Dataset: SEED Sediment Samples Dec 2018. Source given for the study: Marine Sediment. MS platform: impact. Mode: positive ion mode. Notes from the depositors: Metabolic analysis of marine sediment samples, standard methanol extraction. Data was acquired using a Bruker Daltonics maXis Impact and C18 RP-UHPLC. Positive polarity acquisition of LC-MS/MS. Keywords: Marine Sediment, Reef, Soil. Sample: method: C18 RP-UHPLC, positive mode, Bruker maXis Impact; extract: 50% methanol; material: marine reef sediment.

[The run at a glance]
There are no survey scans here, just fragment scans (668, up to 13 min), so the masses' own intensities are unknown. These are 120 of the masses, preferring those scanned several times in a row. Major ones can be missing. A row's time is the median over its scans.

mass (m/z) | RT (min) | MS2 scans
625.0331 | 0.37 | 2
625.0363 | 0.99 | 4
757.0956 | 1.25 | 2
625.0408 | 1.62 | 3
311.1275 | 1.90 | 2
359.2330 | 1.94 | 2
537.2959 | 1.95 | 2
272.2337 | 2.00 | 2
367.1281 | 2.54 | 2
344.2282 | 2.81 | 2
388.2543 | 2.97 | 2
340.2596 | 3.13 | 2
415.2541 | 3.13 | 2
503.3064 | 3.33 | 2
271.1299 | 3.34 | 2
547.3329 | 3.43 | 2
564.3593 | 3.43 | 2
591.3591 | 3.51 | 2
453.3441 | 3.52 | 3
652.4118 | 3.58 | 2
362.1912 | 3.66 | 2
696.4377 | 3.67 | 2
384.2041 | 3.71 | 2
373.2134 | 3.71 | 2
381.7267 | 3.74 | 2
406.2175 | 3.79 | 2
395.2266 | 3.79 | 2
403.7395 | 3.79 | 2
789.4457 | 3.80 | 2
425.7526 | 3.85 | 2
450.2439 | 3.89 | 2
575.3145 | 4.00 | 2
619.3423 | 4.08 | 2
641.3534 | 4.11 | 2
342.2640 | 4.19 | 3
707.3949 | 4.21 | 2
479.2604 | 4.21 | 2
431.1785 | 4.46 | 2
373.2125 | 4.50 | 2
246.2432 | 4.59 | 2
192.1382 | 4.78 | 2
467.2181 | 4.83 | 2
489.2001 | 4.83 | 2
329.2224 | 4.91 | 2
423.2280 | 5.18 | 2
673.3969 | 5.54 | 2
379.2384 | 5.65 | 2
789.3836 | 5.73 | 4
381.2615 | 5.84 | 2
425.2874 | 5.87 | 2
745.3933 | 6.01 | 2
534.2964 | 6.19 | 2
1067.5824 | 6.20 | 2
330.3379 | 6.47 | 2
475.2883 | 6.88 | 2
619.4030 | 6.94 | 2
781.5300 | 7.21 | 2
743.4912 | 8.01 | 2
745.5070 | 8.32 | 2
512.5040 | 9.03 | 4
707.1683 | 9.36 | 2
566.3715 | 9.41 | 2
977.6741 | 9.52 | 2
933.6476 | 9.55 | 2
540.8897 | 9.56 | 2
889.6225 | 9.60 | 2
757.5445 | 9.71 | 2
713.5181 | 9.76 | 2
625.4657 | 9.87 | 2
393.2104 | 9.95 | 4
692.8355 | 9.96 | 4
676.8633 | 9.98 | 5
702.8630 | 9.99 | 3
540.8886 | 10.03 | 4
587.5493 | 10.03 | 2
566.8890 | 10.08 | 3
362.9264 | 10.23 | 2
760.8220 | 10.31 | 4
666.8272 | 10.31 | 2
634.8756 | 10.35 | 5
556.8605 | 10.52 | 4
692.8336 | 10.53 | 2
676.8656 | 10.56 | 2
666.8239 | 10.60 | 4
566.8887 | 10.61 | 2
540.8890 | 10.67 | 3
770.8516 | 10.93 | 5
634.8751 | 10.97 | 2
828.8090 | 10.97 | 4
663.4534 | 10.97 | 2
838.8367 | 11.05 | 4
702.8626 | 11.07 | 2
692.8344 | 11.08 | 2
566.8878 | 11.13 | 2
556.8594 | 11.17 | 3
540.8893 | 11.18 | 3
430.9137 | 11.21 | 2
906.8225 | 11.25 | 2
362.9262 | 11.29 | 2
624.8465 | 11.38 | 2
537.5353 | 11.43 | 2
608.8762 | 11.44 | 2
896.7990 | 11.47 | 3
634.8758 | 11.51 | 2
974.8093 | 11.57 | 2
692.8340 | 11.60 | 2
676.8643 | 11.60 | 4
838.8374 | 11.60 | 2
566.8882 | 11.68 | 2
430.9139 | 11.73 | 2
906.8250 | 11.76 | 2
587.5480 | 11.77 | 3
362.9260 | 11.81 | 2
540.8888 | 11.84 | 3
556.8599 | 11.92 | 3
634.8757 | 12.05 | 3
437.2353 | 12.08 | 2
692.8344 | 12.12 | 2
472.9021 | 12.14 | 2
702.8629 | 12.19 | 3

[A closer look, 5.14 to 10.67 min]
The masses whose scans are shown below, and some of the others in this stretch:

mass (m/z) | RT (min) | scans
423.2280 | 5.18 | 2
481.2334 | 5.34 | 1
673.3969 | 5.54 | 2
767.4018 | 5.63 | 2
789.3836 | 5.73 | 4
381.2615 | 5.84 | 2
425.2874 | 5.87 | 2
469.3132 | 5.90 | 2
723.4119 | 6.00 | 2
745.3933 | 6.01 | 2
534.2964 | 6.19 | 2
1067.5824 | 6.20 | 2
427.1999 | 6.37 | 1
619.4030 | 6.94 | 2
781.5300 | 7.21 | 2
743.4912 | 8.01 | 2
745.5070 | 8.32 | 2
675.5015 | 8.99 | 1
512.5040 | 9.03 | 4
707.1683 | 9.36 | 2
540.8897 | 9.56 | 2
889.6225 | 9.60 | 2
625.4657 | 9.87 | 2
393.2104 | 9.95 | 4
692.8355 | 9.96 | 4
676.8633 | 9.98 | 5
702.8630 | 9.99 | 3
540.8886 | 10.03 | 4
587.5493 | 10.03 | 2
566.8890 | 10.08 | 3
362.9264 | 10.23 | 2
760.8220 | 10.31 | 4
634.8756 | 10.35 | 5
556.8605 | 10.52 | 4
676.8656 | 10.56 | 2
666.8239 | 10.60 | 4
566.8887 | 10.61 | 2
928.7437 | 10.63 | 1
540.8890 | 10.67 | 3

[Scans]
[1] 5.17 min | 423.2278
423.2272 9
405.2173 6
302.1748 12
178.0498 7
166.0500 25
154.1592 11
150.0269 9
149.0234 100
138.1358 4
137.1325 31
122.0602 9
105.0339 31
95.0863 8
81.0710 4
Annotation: C25H31N2O4+; most likely C25H30N2O4 as [M+H]+. No structure assigned. (p = 0.90). Likely class: Benzene and substituted derivatives.
Peak formulas, by exact mass: 423.2272 = C25H31N2O4+ precursor | 405.2173 = C25H29N2O3+ (H2O lost) | 302.1748 = C18H24NO3+ (C7H7NO lost) | 178.0498 = C9H8NO3+ | 166.0500 = C8H8NO3+ | 154.1592 = C10H20N+ | 149.0234 = C8H5O3+ | 137.1325 = C10H17+ | 122.0602 = C7H8NO+ | 105.0339 = C7H5O+ | 95.0863 = C7H11+

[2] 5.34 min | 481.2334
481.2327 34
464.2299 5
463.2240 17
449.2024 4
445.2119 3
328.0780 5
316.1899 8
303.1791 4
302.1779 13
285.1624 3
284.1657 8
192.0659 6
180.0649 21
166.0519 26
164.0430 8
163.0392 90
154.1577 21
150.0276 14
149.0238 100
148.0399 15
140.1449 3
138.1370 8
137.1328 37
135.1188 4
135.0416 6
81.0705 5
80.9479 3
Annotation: C27H33N2O6+; most likely C27H32N2O6 as [M+H]+. No structure assigned. (p = 0.99). Likely class: Benzene and substituted derivatives.
Peak formulas, by exact mass: 481.2327 = C27H33N2O6+ precursor | 316.1899 = C19H26NO3+ (C8H7NO3 lost) | 302.1779 = C21H22N2+• | 192.0659 = C10H10NO3+ | 180.0649 = C9H10NO3+ | 166.0519 = C11H6N2+• | 163.0392 = C9H7O3+ | 149.0238 = C8H5O3+ | 148.0399 = C8H6NO2+ | 137.1328 = C10H17+ | 81.0705 = C6H9+

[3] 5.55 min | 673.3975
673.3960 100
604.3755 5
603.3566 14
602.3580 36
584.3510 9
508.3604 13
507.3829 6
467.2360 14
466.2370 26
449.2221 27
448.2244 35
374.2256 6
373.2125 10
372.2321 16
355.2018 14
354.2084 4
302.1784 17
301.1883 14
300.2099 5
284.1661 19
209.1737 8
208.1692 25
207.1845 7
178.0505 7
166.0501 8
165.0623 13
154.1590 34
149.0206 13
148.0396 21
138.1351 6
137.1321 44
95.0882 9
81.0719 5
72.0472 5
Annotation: Ion formula probably C39H53N4O6+. (p = 0.59).
Peak formulas, by exact mass: 673.3960 = C39H53N4O6+ precursor | 603.3566 = C37H49NO6+• | 602.3580 = C36H48N3O5+ (C3H5NO lost) | 466.2370 = C31H32NO3+ | 448.2244 = C28H32O5+• | 373.2125 = C21H29N2O4+ | 372.2321 = C26H30NO+ | 355.2018 = C21H27N2O3+ | 302.1784 = C21H22N2+• | 208.1692 = C13H22NO+ | 207.1845 = C13H23N2+ | 178.0505 = C9H8NO3+ | 166.0501 = C8H8NO3+ | 154.1590 = C10H20N+ | 148.0396 = C8H6NO2+ | 137.1321 = C10H17+

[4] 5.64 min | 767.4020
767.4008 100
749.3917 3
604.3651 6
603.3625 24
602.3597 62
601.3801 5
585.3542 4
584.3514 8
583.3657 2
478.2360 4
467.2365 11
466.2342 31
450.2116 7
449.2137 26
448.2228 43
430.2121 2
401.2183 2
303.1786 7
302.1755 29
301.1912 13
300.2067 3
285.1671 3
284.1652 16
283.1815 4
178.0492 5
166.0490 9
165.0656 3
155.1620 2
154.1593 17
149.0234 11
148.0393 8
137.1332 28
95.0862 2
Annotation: C44H55N4O8+; most likely C44H54N4O8 as [M+H]+. No structure assigned. (p = 0.81).
Peak formulas, by exact mass: 767.4008 = C44H55N4O8+ precursor | 749.3917 = C44H53N4O7+ (H2O lost) | 601.3801 = C41H49N2O2+ (C3H6N2O6 lost) | 584.3514 = C41H46NO2+ (C3H9N3O6 lost) | 478.2360 = C32H32NO3+ | 450.2116 = C23H32NO8+ | 449.2137 = C22H31N3O7+• | 448.2228 = C26H30N3O4+ | 302.1755 = C18H24NO3+ | 301.1912 = C18H25N2O2+ | 300.2067 = C18H26N3O+ | 284.1652 = C18H22NO2+ | 178.0492 = C9H8NO3+ | 166.0490 = C8H8NO3+ | 165.0656 = C8H9N2O2+ | 154.1593 = C10H20N+ | 149.0234 = C8H5O3+ | 148.0393 = C8H6NO2+ | 137.1332 = C10H17+

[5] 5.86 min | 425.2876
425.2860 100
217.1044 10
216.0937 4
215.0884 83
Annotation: C22H42NaO6+; most likely C22H42O6 as [M+Na]+. No structure assigned. (p = 0.75).
Peak formulas, by exact mass: 425.2860 = C22H42NaO6+ precursor | 217.1044 = C8H18NaO5+ | 215.0884 = C8H16NaO5+

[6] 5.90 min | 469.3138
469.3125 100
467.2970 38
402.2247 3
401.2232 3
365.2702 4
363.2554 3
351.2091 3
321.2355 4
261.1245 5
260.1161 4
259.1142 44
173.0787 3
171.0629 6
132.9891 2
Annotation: Candidate ion formulas, none certain: C24H46NaO7+, score 0.27.

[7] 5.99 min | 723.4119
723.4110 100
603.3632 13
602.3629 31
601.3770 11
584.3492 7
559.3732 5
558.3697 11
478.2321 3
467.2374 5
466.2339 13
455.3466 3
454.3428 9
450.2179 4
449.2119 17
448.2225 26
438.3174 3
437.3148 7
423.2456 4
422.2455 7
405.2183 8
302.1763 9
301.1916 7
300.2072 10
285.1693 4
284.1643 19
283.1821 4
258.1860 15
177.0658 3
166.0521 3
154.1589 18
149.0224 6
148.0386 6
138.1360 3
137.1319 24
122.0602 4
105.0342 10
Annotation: C43H55N4O6+; most likely C43H54N4O6 as [M+H]+. No structure assigned. (p = 0.75).
Peak formulas, by exact mass: 723.4110 = C43H55N4O6+ precursor | 602.3629 = C41H48NO3+ (C2H7N3O3 lost) | 601.3770 = C41H49N2O2+ (C2H6N2O4 lost) | 478.2321 = C27H32N3O5+ | 466.2339 = C26H32N3O5+ | 454.3428 = C28H44N3O2+ | 449.2119 = C31H29O3+ | 448.2225 = C26H30N3O4+ | 437.3148 = C28H41N2O2+ | 405.2183 = C25H29N2O3+ | 302.1763 = C21H22N2+• | 301.1916 = C18H25N2O2+ | 300.2072 = C18H26N3O+ | 284.1643 = C18H22NO2+ | 177.0658 = C9H9N2O2+ | 154.1589 = C10H20N+ | 149.0224 = C8H5O3+ | 148.0386 = C8H6NO2+ | 137.1319 = C10H17+ | 122.0602 = C7H8NO+ | 105.0342 = C7H5O+

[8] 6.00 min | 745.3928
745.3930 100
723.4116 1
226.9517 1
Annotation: Elutes with scan 7, and together they fit one molecule, C43H54N4O6, as [M+H]+ there and [M+Na]+ here. That would make the ion C43H54N4NaO6+.

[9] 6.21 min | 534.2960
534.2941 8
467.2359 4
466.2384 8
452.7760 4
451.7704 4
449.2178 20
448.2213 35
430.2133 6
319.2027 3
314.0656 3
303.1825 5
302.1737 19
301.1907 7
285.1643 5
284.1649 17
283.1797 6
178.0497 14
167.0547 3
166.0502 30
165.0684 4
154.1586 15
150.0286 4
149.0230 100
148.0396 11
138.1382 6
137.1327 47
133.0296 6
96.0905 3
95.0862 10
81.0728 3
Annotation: Candidate ion formulas, none certain: C31H40N3O5+, score 0.31. Fragments with one fitting formula: 154.1586 C10H20N+, 137.1327 C10H17+.

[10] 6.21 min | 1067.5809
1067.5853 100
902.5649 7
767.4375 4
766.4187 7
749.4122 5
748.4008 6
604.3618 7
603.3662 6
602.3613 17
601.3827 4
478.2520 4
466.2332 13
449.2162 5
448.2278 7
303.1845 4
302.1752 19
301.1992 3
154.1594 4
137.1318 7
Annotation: Fragments with one fitting formula: 154.1594 C10H20N+, 137.1318 C10H17+.

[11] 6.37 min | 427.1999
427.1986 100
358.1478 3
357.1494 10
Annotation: C25H28N2NaO3+; most likely C25H28N2O3 as [M+Na]+. No structure assigned. Another ion of the same compound would help confirm this. (p = 0.80).
Peak formulas, by exact mass: 427.1986 = C25H28N2NaO3+ precursor | 357.1494 = C24H21O3+

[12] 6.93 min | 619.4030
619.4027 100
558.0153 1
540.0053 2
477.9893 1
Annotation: Ion formula probably C30H60NaO11+. A better scan would help confirm this.

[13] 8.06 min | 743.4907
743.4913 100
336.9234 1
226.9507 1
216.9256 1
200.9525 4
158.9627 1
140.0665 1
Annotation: Ion formula probably C38H72NaO12+. Another ion of the same compound would help confirm this.

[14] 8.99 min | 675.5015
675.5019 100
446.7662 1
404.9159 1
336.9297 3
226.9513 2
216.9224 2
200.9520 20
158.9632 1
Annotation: Reads as inorganic or metal-containing ion. (p = 0.80)

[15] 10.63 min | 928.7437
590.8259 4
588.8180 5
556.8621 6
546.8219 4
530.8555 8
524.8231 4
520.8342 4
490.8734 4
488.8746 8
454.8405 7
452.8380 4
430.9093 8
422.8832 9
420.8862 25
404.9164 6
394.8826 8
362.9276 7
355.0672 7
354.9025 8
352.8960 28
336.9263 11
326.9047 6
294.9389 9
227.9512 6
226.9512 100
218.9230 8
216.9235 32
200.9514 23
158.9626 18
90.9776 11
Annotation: Likely salt cluster ion: C12O12ClF18Na6K2+. (p = 0.51)

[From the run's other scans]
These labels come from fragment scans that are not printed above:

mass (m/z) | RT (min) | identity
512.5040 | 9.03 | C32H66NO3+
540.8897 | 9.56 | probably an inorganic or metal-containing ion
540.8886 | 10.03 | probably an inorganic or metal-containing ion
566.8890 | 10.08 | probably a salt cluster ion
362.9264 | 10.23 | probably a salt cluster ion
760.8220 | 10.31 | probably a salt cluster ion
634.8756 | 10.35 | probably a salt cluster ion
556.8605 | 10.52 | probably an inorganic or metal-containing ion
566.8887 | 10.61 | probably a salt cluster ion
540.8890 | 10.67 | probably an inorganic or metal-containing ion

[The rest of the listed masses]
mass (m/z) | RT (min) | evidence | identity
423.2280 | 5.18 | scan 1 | probably C25H30N2O4 [M+H]+
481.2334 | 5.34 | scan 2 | probably C27H32N2O6 [M+H]+
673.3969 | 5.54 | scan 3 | tentatively C39H53N4O6+
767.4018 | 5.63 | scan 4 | probably C44H54N4O8 [M+H]+
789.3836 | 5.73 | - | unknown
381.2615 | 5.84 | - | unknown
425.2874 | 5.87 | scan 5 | probably C22H42O6 [M+Na]+
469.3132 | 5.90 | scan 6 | unknown
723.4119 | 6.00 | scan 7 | probably C43H54N4O6 [M+H]+
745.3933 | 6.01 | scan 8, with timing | probably [M+Na]+ of the molecule that gives 723.4119 (C43H54N4O6)
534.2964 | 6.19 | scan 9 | unknown
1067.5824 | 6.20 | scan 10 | unknown
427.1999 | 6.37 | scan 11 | probably C25H28N2O3 [M+Na]+
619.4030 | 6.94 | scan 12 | tentatively C30H60NaO11+
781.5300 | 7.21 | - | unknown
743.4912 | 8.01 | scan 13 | tentatively C38H72NaO12+
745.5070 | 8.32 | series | likely a PEG-type polymer or detergent, in a series with steps of C2H4O
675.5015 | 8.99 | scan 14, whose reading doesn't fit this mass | unknown
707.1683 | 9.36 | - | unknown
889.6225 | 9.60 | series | likely a PEG-type polymer or detergent, in a series with steps of C2H4O
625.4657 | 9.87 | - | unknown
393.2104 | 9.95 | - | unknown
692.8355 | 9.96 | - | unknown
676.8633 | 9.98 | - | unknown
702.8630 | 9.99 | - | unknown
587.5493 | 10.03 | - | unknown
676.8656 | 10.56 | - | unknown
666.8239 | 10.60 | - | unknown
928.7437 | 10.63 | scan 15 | probably a salt cluster ion

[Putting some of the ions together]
- At 6.00 min, 2 masses probably come from one molecule, C43H54N4O6: 723.4119 [M+H]+ and 745.3933 [M+Na]+.